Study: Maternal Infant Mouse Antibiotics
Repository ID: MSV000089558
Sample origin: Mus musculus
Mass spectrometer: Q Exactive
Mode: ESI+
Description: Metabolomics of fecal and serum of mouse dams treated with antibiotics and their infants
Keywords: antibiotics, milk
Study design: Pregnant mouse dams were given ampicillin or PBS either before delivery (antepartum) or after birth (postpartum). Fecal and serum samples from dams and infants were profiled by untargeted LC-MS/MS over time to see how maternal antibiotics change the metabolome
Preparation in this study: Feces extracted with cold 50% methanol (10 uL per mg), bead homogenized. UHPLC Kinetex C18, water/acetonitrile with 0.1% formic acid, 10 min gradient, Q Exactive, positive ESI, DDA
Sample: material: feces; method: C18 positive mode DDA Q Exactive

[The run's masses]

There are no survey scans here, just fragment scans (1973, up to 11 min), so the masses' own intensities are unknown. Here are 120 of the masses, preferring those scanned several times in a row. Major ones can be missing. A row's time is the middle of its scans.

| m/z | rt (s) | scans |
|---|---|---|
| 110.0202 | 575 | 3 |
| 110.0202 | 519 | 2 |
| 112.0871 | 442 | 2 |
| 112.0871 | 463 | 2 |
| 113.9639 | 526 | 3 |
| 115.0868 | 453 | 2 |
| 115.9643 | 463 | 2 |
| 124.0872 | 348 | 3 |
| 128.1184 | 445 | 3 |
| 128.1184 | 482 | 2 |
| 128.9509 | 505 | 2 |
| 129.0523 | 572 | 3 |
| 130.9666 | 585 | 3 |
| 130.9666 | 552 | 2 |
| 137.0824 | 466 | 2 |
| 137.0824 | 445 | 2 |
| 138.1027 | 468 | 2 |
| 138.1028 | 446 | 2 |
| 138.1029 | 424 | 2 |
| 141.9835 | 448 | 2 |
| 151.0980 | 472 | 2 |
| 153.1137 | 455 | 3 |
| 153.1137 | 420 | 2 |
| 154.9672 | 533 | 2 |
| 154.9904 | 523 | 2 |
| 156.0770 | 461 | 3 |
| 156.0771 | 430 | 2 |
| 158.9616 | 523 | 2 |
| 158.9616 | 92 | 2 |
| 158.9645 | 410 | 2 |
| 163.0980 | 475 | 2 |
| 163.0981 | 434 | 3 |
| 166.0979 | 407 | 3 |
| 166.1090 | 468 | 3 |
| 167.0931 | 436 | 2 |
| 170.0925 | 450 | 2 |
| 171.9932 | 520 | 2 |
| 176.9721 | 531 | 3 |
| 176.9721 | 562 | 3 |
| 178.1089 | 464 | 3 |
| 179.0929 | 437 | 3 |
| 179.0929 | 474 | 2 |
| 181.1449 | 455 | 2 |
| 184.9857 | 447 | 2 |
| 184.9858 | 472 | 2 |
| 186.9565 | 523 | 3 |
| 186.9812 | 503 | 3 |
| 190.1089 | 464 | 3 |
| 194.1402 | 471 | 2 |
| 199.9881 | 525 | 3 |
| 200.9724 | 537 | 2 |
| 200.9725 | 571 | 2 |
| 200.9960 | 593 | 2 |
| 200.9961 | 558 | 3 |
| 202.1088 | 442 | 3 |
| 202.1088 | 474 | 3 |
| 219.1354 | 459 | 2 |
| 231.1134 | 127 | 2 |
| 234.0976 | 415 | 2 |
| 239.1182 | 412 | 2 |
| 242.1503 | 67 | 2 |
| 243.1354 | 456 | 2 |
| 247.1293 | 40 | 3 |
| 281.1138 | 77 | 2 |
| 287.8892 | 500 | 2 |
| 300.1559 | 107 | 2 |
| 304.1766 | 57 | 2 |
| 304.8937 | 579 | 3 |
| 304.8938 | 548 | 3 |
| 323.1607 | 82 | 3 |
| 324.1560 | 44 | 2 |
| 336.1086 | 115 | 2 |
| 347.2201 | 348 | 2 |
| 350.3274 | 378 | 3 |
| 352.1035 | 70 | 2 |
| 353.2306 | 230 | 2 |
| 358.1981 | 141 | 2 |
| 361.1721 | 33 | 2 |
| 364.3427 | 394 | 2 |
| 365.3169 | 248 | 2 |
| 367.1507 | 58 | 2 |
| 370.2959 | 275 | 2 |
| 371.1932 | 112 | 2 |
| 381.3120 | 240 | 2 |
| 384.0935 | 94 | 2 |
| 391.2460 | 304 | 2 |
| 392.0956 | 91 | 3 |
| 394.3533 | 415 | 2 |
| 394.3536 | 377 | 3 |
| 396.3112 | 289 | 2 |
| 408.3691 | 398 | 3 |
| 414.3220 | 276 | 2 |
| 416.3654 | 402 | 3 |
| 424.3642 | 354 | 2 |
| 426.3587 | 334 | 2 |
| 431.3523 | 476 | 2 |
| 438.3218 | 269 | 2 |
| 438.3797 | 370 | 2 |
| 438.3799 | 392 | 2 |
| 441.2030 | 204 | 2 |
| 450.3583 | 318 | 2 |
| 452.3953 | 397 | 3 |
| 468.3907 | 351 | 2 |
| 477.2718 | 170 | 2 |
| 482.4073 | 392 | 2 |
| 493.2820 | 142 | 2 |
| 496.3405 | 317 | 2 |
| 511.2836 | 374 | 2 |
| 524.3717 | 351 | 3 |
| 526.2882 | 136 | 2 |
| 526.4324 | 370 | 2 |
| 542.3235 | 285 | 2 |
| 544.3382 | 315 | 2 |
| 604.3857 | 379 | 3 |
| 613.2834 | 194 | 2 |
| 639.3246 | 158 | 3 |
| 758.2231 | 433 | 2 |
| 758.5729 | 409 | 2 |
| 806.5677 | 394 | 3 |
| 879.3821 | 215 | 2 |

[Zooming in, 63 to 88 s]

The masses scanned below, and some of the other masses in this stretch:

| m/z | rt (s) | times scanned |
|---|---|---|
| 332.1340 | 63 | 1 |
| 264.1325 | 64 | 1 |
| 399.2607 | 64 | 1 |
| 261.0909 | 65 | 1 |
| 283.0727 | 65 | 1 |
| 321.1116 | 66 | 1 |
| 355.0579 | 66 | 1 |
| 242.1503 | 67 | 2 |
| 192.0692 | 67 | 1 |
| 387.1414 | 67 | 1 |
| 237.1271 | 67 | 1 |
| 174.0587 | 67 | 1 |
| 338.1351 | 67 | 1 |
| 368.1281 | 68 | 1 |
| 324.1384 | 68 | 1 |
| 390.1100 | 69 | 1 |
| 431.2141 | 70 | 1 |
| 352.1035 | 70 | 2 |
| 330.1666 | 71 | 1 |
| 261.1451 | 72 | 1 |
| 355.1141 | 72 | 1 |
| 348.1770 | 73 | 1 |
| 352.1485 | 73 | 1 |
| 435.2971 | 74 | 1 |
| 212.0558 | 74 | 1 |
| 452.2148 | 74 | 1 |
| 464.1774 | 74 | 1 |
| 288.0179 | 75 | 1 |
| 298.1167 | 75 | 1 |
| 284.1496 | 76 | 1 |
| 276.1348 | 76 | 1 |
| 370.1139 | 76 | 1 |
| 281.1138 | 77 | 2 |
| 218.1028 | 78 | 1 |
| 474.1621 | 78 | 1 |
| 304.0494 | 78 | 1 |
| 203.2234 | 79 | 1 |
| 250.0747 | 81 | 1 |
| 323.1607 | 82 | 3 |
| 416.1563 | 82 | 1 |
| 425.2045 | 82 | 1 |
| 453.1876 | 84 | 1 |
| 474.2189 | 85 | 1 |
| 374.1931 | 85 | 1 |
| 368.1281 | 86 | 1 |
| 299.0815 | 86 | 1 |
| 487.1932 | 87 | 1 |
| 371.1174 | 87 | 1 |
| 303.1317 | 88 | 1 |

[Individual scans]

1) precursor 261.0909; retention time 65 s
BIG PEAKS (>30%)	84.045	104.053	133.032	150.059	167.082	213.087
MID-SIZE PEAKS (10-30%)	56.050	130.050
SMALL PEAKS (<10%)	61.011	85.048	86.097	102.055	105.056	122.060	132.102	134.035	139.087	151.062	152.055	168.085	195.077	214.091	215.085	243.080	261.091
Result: Putatively PyroGlu-Met (C10H16N2O4S, [M+H]+): CSCCC(NC(=O)C1CCC(=O)N1)C(=O)O.
Fragment ions: 84.045 C4H6NO+ (*C1CCC(=O)N1); 86.097 C5H12N+; 102.055 C4H8NO2+; 104.053 C4H10NS+; 122.060 C7H8NO+; 130.050 C5H8NO3+; 132.102 C6H14NO2+; 133.032 C5H9O2S+ (*C(CCSC)C(=O)O); 139.087 C7H11N2O+; 150.059 C5H12NO2S+ (*NC(CCSC)C(=O)O); 167.082 C8H11N2O2+ loss of C2H6O2S; 195.077 C9H11N2O3+; 213.087 C9H13N2O4+ loss of CH4S; 215.085 C9H15N2O2S+ loss of CH2O2; 243.080 C10H15N2O3S+ loss of H2O; 261.091 precursor

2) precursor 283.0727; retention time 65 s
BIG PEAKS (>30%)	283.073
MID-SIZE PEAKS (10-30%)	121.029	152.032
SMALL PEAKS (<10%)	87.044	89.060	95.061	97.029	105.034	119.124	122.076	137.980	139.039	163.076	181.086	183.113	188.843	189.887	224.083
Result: Comes out with scan 1, and together they fit one molecule, C10H16N2O4S, as [M+H]+ there and [M+Na]+ here. [M+Na]+ of C10H16N2O4S; probably PyroGlu-Met, CSCCC(NC(=O)C1CCC(=O)N1)C(=O)O or a near isomer. (p = 0.73). Likely class: Carboxylic acids and derivatives. This ion alone may not settle the call.
Fragment ions: 87.044 C4H7O2+; 89.060 C4H9O2+; 95.061 C5H7N2+; 97.029 C5H5O2+; 105.034 C7H5O+; 121.029 C7H5O2+; 137.980 C3HNNaO4+; 139.039 C7H7O3+; 152.032 C5H7NNaO3+; 181.086 C10H13O3+; 183.113 C9H15N2O2+ loss of CHNaO2S; 283.073 precursor

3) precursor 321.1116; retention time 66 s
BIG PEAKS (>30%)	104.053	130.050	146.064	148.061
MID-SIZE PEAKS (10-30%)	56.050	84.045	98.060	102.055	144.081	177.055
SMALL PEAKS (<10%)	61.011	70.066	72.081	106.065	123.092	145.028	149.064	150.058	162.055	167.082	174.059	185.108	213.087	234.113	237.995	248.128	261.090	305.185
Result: Likely formula C12H20N2O6S ([M+H]+, ion C12H21N2O6S+). (p = 0.97).
Fragment ions: 56.050 C3H6N+; 61.011 C2H5S+; 70.066 C4H8N+; 84.045 C4H6NO+; 98.060 C5H8NO+; 102.055 C4H8NO2+; 104.053 C4H10NS+; 106.065 C7H8N+; 130.050 C5H8NO3+; 144.081 C10H10N+; 146.064 C6H12NOS+; 148.061 C5H10NO4+; 162.055 C9H8NO2+; 167.082 C8H11N2O2+; 174.059 C7H12NO2S+; 177.055 C10H9O3+
Possible structures for C12H20N2O6S [M+H]+ (probability): 0.23 CSCCC(NC(C)=O)C(=O)NC(CCC(=O)O)C(=O)O (in silico); 0.77 not listed

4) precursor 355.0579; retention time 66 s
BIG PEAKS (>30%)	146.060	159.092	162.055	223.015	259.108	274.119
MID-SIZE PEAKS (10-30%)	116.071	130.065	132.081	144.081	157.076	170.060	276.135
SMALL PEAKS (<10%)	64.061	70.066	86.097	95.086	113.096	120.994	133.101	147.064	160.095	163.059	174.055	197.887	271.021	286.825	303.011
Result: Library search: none. Formula: undetermined. Losses from the precursor: C5H8O4 to 223.015. By mass alone: 159.092 C10H11N2+, 157.076 C10H9N2+, 144.081 C10H10N+, 132.081 C9H10N+, 130.065 C9H8N+, 116.071 C5H10NO2+, 113.096 C7H13O+, 86.097 C5H12N+. Possible markers: 159.092 (tryptophan immonium).

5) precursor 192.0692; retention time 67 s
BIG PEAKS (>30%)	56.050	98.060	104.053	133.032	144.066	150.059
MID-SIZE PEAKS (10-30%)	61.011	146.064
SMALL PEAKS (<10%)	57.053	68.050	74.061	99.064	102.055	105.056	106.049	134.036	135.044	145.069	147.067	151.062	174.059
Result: Putatively N-acetyl-dl-methionine (C7H13NO3S, [M+H]+): CSCCC(NC(C)=O)C(=O)O The isomer CCCC(=O)NC(CS)C(=O)O fits about as well.
Fragment ions: 56.050 C3H6N+; 61.011 C2H5S+; 98.060 C5H8NO+ loss of C2H6O2S; 102.055 C4H8NO2+ loss of C3H6OS; 104.053 C4H10NS+ loss of C3H4O3; 133.032 C5H9O2S+ loss of C2H5NO; 144.066 C6H10NO3+ loss of CH4S; 146.064 C6H12NOS+ loss of CH2O2; 150.059 C5H12NO2S+ loss of C2H2O; 174.059 C7H12NO2S+ loss of H2O

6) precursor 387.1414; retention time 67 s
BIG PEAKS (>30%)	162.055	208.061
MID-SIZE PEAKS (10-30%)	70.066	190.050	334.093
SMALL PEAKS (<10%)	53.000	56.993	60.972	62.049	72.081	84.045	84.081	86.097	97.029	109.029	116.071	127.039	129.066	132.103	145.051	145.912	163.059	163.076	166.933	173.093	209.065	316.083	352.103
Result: Likely formula C16H19NO9 ([M+NH4]+, ion C16H23N2O9+). (p = 0.97).
Fragment ions: 70.066 C4H8N+; 72.081 C4H10N+; 84.045 C4H6NO+; 86.097 C5H12N+; 97.029 C5H5O2+; 109.029 C6H5O2+; 116.071 C5H10NO2+; 127.039 C6H7O3+; 162.055 C9H8NO2+; 173.093 C7H13N2O3+; 190.050 C10H8NO3+; 208.061 C10H10NO4+; 316.083 C16H14NO6+; 334.093 C16H16NO7+ loss of 2 H2O + NH3; 352.103 C16H18NO8+ loss of H2O + NH3

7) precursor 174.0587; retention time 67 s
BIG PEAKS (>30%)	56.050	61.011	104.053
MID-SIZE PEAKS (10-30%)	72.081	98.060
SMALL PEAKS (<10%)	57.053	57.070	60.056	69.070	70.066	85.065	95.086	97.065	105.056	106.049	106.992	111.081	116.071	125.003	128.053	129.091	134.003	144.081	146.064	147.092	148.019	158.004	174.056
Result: Elutes with scan 5, and the two masses fit one molecule, C7H13NO3S, as [M+H]+ there and [M+H-H2O]+ here. The ion is then C7H12NO2S+.
Fragment ions: 56.050 C3H6N+; 61.011 C2H5S+; 70.066 C4H8N+; 72.081 C4H10N+; 95.086 C7H11+ loss of HNO2S; 98.060 C5H8NO+ loss of C2H4OS; 104.053 C4H10NS+ loss of C3H2O2; 146.064 C6H12NOS+ loss of CO

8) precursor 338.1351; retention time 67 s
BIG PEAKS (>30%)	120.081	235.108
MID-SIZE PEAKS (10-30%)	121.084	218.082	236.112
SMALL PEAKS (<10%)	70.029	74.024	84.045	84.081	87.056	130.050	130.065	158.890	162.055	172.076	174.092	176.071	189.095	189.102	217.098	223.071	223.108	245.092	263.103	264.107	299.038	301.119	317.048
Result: Likely formula C15H19N3O6 ([M+H]+, ion C15H20N3O6+). (p = 0.98).
Fragment ions: 70.029 C3H4NO+; 120.081 C8H10N+; 130.065 C9H8N+; 189.102 C11H13N2O+; 218.082 C12H12NO3+; 223.108 C11H15N2O3+; 235.108 C12H15N2O3+; 263.103 C13H15N2O4+ loss of C2H5NO2
Possible structures for C15H19N3O6 [M+H]+ (probability): 0.47 Asp-Phe-Gly, NC(CC(=O)O)C(=O)NC(Cc1ccccc1)C(=O)NCC(=O)O; 0.03 NC(CC(=O)NC(Cc1ccccc1)C(=O)NCC(=O)O)C(=O)O (in silico); 0.50 not listed

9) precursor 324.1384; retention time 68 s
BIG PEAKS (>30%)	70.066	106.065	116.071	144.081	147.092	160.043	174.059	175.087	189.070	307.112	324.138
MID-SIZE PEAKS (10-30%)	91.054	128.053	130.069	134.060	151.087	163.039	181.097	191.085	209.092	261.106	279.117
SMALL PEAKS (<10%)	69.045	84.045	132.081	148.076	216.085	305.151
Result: Best ion formula, uncertain: C15H22N3O3S+. (p = 0.88).
Fragment ions: 69.045 C3H5N2+; 70.066 C4H8N+; 84.045 C4H6NO+; 91.054 C7H7+; 106.065 C7H8N+; 116.071 C5H10NO2+; 128.053 C6H10NS+; 130.069 C6H12NS+; 132.081 C9H10N+; 134.060 C8H8NO+; 144.081 C10H10N+; 147.092 C9H11N2+; 148.076 C9H10NO+; 151.087 C8H11N2O+; 160.043 C6H10NO2S+; 163.039 C9H7O3+; 174.059 C7H12NO2S+; 175.087 C10H11N2O+; 181.097 C9H13N2O2+; 189.070 C7H13N2O2S+; 191.085 C7H15N2O2S+; 209.092 C10H13N2O3+; 216.085 C13H14NS+; 261.106 C14H17N2OS+ loss of CH5NO2; 279.117 C14H19N2O2S+ loss of CH3NO; 307.112 C15H19N2O3S+ loss of NH3; 324.138 precursor

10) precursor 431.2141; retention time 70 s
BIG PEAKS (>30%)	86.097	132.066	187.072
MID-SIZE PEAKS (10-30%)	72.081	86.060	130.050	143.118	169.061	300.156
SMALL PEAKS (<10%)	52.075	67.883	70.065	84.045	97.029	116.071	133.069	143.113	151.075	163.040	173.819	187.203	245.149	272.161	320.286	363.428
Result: Likely formula C18H30N4O8 ([M+H]+, ion C18H31N4O8+). (p = 0.93).
Fragment ions: 70.065 C4H8N+; 72.081 C4H10N+; 84.045 C4H6NO+; 86.060 C4H8NO+; 86.097 C5H12N+; 97.029 C5H5O2+; 116.071 C5H10NO2+; 130.050 C5H8NO3+; 132.066 C5H10NO3+; 143.118 C7H15N2O+; 151.075 C9H11O2+; 163.040 C9H7O3+; 169.061 C7H9N2O3+; 187.072 C7H11N2O4+; 245.149 C11H21N2O4+; 272.161 C12H22N3O4+; 300.156 C13H22N3O5+

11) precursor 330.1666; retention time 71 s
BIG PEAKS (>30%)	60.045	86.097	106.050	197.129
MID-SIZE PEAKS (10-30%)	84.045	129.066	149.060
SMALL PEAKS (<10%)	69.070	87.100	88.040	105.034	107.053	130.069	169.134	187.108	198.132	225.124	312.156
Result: Ion formula C14H24N3O6+; adduct and structure open. (p = 1.00). Likely class: Carboxylic acids and derivatives.
Fragment ions: 60.045 C2H6NO+; 84.045 C4H6NO+; 86.097 C5H12N+; 88.040 C3H6NO2+; 106.050 C3H8NO3+; 129.066 C5H9N2O2+; 149.060 C9H9O2+; 197.129 C10H17N2O2+; 225.124 C11H17N2O3+
Possible structures (probability): 0.12 Glu-Leu-Ser, CC(C)CC(NC(=O)C(N)CCC(=O)O)C(=O)NC(CO)C(=O)O as [M+H-H2O]+; 0.07 CC(C)CC(NC(=O)C1CCC(=O)N1)C(=O)NC(CO)C(=O)O as [M+H]+ (in silico); 0.04 Glu-Ile-Ser, CCC(C)C(NC(=O)C(N)CCC(=O)O)C(=O)NC(CO)C(=O)O as [M+H-H2O]+; 0.77 not listed

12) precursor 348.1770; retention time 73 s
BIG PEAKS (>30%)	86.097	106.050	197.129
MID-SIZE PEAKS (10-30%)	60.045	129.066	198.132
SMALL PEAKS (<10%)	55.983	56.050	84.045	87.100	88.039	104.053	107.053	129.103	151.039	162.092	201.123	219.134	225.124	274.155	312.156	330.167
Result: Likely formula C14H25N3O7 ([M+H]+, ion C14H26N3O7+). (p = 0.93).
Fragment ions: 60.045 C2H6NO+; 84.045 C4H6NO+; 86.097 C5H12N+; 88.039 C3H6NO2+; 106.050 C3H8NO3+; 129.066 C5H9N2O2+; 151.039 C8H7O3+; 162.092 C10H12NO+; 197.129 C10H17N2O2+; 201.123 C9H17N2O3+; 225.124 C11H17N2O3+
Possible structures for C14H25N3O7 [M+H]+ (probability): 0.04 Glu-Leu-Ser, CC(C)CC(NC(=O)C(N)CCC(=O)O)C(=O)NC(CO)C(=O)O; 0.04 Leu-Glu-Ser, CC(C)CC(N)C(=O)NC(CCC(=O)O)C(=O)NC(CO)C(=O)O; 0.04 Ile-Glu-Ser, CCC(C)C(N)C(=O)NC(CCC(=O)O)C(=O)NC(CO)C(=O)O; 0.88 not listed

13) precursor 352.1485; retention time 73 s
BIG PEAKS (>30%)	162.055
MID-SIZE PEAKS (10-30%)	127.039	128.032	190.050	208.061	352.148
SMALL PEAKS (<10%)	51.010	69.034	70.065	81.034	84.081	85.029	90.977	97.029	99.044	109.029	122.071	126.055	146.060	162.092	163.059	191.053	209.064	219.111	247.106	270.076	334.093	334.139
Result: Likely formula C14H23N3O6 ([M+Na]+, ion C14H23N3NaO6+). This ion alone may not settle the call. (p = 0.88).
Fragment ions: 81.034 C5H5O+; 109.029 C6H5O2+; 122.071 C6H8N3+; 127.039 C6H7O3+; 128.032 C3H7NNaO3+; 162.055 C9H8NO2+; 190.050 C10H8NO3+; 208.061 C10H10NO4+; 247.106 C11H16N2NaO3+; 352.148 precursor

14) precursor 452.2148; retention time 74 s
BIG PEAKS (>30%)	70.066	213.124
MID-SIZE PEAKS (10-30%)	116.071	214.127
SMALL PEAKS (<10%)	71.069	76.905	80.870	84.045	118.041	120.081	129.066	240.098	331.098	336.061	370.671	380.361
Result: Ion formula C20H30N5O7+; adduct and structure open. (p = 1.00).
Fragment ions: 70.066 C4H8N+; 84.045 C4H6NO+; 116.071 C5H10NO2+; 129.066 C5H9N2O2+; 213.124 C10H17N2O3+

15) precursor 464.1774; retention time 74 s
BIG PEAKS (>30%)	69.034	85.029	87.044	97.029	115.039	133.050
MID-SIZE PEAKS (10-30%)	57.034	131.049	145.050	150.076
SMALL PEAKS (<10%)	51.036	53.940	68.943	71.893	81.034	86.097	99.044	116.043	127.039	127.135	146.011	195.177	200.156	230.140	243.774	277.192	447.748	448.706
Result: Ion formula C19H30NO12+; adduct and structure open. (p = 1.00).
Fragment ions: 57.034 C3H5O+; 69.034 C4H5O+; 81.034 C5H5O+; 85.029 C4H5O2+; 87.044 C4H7O2+; 97.029 C5H5O2+; 99.044 C5H7O2+; 115.039 C5H7O3+; 127.039 C6H7O3+; 131.049 C9H7O+; 133.050 C5H9O4+; 145.050 C6H9O4+; 150.076 C5H12NO4+; 230.140 C11H20NO4+

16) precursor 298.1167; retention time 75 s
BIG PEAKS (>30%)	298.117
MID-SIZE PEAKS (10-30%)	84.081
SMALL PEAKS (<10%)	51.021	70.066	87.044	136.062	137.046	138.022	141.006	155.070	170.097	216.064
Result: Best ion formula, uncertain: C14H17N3NaO3+. (p = 0.65).
Fragment ions: 70.066 C4H8N+; 84.081 C5H10N+; 87.044 C4H7O2+; 155.070 C8H11O3+; 170.097 C12H12N+; 216.064 C10H11NNaO3+ loss of C4H6N2; 298.117 precursor

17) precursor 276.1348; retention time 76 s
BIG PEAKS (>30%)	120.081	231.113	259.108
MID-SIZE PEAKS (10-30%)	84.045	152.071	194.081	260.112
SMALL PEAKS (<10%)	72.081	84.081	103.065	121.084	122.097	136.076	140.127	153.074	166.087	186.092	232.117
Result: Ion formula C14H18N3O3+; adduct and structure open. (p = 1.00).
Fragment ions: 84.045 C4H6NO+; 120.081 C8H10N+; 152.071 C8H10NO2+; 186.092 C12H12NO+ loss of C2H6N2O2; 194.081 C10H12NO3+ loss of C4H6N2; 231.113 C13H15N2O2+ loss of CH3NO; 259.108 C14H15N2O3+ loss of NH3

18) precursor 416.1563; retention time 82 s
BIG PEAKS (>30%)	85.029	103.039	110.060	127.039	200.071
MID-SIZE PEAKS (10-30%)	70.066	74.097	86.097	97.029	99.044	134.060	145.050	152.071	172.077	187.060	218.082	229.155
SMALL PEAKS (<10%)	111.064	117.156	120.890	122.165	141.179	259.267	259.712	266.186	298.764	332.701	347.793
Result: Likely formula C18H25NO10 ([M+H]+, ion C18H26NO10+). (p = 0.95).
Fragment ions: 70.066 C4H8N+; 74.097 C4H12N+; 85.029 C4H5O2+; 86.097 C5H12N+; 97.029 C5H5O2+; 99.044 C5H7O2+; 103.039 C4H7O3+; 110.060 C6H8NO+; 127.039 C6H7O3+; 134.060 C8H8NO+; 145.050 C6H9O4+; 152.071 C8H10NO2+; 172.077 C11H10NO+; 187.060 C8H11O5+; 200.071 C12H10NO2+; 218.082 C12H12NO3+
Possible structures for C18H25NO10 [M+H]+ (probability): 0.10 CC(O)(CC(=O)O)CC(=O)OCC1OC(Oc2ccc(N)cc2)C(O)C(O)C1O (in silico); 0.90 not listed

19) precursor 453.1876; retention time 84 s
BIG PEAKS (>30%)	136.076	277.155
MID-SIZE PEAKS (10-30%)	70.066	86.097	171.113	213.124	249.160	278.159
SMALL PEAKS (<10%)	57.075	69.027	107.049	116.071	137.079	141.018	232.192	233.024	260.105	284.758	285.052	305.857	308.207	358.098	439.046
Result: Likely formula C21H28N2O9 ([M+H]+, ion C21H29N2O9+). (p = 0.96).
Fragment ions: 70.066 C4H8N+; 86.097 C5H12N+; 107.049 C7H7O+; 116.071 C5H10NO2+; 136.076 C8H10NO+; 141.018 C6H5O4+; 171.113 C8H15N2O2+; 213.124 C10H17N2O3+; 249.160 C14H21N2O2+; 277.155 C15H21N2O3+
Possible structures for C21H28N2O9 [M+H]+ (probability): 0.16 CC(C)CC1NC(=O)C(Cc2ccc(OC3OC(C(=O)O)C(O)C(O)C3O)cc2)NC1=O (in silico); 0.05 CCC(C)C1NC(=O)C(Cc2ccc(OC3OC(C(=O)O)C(O)C(O)C3O)cc2)NC1=O (in silico); 0.79 not listed

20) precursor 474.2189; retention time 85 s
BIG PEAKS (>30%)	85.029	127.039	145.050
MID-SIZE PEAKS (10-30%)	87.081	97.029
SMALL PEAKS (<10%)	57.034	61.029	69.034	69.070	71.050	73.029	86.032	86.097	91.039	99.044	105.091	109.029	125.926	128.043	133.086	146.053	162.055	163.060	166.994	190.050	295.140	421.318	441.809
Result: Likely formula C18H32O13 ([M+NH4]+, ion C18H36NO13+). (p = 0.98). Likely class: Fatty Acyls.
Fragment ions: 61.029 C2H5O2+; 69.034 C4H5O+; 69.070 C5H9+; 85.029 C4H5O2+; 87.081 C5H11O+; 91.039 C3H7O3+; 97.029 C5H5O2+; 99.044 C5H7O2+; 109.029 C6H5O2+; 127.039 C6H7O3+; 133.086 C6H13O3+; 145.050 C6H9O4+; 162.055 C9H8NO2+; 163.060 C6H11O5+

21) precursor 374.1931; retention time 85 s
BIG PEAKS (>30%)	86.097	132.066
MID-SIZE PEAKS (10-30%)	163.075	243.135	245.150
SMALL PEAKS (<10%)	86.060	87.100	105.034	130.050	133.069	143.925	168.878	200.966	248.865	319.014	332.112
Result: Likely formula C16H27N3O7 ([M+H]+, ion C16H28N3O7+). (p = 0.98).
Fragment ions: 86.060 C4H8NO+; 86.097 C5H12N+; 105.034 C7H5O+; 132.066 C5H10NO3+; 163.075 C10H11O2+; 243.135 C11H19N2O4+; 245.150 C11H21N2O4+

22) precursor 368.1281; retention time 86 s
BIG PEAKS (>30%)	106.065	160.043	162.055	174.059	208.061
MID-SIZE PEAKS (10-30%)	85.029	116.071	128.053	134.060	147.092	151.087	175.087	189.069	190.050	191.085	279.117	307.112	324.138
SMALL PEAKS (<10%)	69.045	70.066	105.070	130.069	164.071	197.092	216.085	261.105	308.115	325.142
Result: Likely formula C16H21N3O5S ([M+H]+, ion C16H22N3O5S+). (p = 0.93).
Fragment ions: 69.045 C3H5N2+; 70.066 C4H8N+; 85.029 C4H5O2+; 105.070 C8H9+; 106.065 C7H8N+; 116.071 C5H10NO2+; 128.053 C6H10NS+; 130.069 C6H12NS+; 134.060 C8H8NO+; 147.092 C9H11N2+; 151.087 C8H11N2O+; 160.043 C6H10NO2S+; 162.055 C9H8NO2+; 164.071 C9H10NO2+; 174.059 C7H12NO2S+; 175.087 C10H11N2O+; 190.050 C10H8NO3+; 197.092 C9H13N2O3+; 208.061 C10H10NO4+; 216.085 C13H14NS+; 261.105 C14H17N2OS+; 279.117 C14H19N2O2S+ loss of C2H3NO3; 307.112 C15H19N2O3S+ loss of CH3NO2; 324.138 C15H22N3O3S+ loss of CO2
Possible structures for C16H21N3O5S [M+H]+ (probability): 0.48 CC1(C)SC(C(NC(=O)C(N)c2ccccc2)C(=O)O)NC1C(=O)O; 0.52 not listed

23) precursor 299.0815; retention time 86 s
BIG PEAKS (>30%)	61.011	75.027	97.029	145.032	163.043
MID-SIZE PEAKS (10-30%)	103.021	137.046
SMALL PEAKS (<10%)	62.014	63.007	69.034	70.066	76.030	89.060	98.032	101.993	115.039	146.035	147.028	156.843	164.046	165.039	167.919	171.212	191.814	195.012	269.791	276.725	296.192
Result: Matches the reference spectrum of 5'-Methylthioinosine. Formula C11H14N4O4S, ion [M+H]+, structure c1nc2c(=O)nc[nH]c2n1C1OC(CSC)C(O)C1O. Stereochemistry is not determined.
Fragment ions: 61.011 C2H5S+; 69.034 C4H5O+; 75.027 C3H7S+; 97.029 C5H5O2+; 103.021 C4H7OS+; 115.039 C5H7O3+; 137.046 C5H5N4O+ (*n1cnc2c(=O)nc[nH]c21); 145.032 C6H9O2S+; 163.043 C6H11O3S+ (*C1OC(CSC)C(O)C1O)

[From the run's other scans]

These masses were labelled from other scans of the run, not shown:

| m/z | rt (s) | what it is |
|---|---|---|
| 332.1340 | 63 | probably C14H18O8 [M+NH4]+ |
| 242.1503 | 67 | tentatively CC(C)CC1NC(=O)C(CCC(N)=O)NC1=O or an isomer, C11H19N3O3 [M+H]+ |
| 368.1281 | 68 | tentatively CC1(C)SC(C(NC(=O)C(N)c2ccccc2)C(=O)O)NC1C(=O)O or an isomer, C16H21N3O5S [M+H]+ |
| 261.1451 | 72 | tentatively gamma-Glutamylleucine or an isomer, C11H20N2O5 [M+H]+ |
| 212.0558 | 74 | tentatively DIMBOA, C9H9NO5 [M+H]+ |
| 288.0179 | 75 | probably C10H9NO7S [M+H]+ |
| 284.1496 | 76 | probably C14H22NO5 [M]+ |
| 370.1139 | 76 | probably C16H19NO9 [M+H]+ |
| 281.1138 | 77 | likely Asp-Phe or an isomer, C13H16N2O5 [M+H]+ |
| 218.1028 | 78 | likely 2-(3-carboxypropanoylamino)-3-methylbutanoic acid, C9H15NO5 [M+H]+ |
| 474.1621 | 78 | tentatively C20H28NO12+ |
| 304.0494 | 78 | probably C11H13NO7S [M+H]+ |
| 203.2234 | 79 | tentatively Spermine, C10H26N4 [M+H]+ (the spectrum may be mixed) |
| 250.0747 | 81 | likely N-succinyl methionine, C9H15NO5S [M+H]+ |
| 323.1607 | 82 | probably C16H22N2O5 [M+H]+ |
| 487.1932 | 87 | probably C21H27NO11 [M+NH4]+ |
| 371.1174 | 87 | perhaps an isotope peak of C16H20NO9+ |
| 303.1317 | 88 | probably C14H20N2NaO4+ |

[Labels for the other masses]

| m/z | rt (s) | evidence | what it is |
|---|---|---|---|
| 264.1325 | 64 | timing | probably [M+Na]+ of the molecule that gives 242.1503 (tentatively CC(C)CC1NC(=O)C(CCC(N)=O)NC1=O or an isomer) |
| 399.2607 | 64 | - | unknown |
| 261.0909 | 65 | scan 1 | putatively PyroGlu-Met, C10H16N2O4S [M+H]+ |
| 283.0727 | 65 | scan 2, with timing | probably [M+Na]+ of the molecule that gives 261.0909 (putatively PyroGlu-Met) |
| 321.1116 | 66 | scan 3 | probably C12H20N2O6S [M+H]+ |
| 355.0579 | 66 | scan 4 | unknown |
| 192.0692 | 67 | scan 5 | putatively N-acetyl-dl-methionine or an isomer, C7H13NO3S [M+H]+ |
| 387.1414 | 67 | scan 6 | probably C16H19NO9 [M+NH4]+ |
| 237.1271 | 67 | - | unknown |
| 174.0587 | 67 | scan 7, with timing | probably [M+H-H2O]+ of the molecule that gives 192.0692 (putatively N-acetyl-dl-methionine or an isomer) |
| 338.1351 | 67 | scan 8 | probably C15H19N3O6 [M+H]+ |
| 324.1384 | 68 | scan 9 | tentatively C15H22N3O3S+ |
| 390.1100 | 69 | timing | probably [M+Na]+ of the molecule that gives 368.1281 (C16H21N3O5S) |
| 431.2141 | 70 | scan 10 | probably C18H30N4O8 [M+H]+ |
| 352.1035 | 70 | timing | probably [M+H-H2O]+ of the molecule that gives 387.1414 (C16H19NO9) |
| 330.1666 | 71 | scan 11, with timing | probably [M+H-H2O]+ of the molecule that gives 348.1770 (C14H25N3O7) |
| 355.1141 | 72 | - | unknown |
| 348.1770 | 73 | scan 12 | probably C14H25N3O7 [M+H]+ |
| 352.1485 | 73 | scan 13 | probably C14H23N3O6 [M+Na]+ |
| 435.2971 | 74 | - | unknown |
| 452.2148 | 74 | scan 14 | C20H30N5O7+ |
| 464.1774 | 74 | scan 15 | C19H30NO12+ |
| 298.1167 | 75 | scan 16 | tentatively C14H17N3NaO3+ |
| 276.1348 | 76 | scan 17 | C14H18N3O3+ |
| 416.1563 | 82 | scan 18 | probably C18H25NO10 [M+H]+ |
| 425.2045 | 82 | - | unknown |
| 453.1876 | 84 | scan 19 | probably C21H28N2O9 [M+H]+ |
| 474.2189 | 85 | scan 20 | probably C18H32O13 [M+NH4]+ |
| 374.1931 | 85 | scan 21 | probably C16H27N3O7 [M+H]+ |
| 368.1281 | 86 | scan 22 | probably C16H21N3O5S [M+H]+ |
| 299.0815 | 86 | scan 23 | putatively 5'-Methylthioinosine, C11H14N4O4S [M+H]+ |

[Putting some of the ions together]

- At 65 s, 2 masses probably come from one molecule, putatively PyroGlu-Met (C10H16N2O4S): 261.0909 [M+H]+ and 283.0727 [M+Na]+.
- At 67 s, 2 masses probably come from one molecule, tentatively CC(C)CC1NC(=O)C(CCC(N)=O)NC1=O or an isomer (C11H19N3O3): 242.1503 [M+H]+ and 264.1325 [M+Na]+.
- At 67 s, 2 masses probably come from one molecule, putatively N-acetyl-dl-methionine or an isomer (C7H13NO3S): 192.0692 [M+H]+ and 174.0587 [M+H-H2O]+.
- At 67 s, 2 masses probably come from one molecule, C16H19NO9: 387.1414 [M+NH4]+ and 352.1035 [M+H-H2O]+.
- At 68 s, 2 masses probably come from one molecule, tentatively CC1(C)SC(C(NC(=O)C(N)c2ccccc2)C(=O)O)NC1C(=O)O or an isomer (C16H21N3O5S): 368.1281 [M+H]+ and 390.1100 [M+Na]+.
- At 73 s, 2 masses probably come from one molecule, C14H25N3O7: 348.1770 [M+H]+ and 330.1666 [M+H-H2O]+.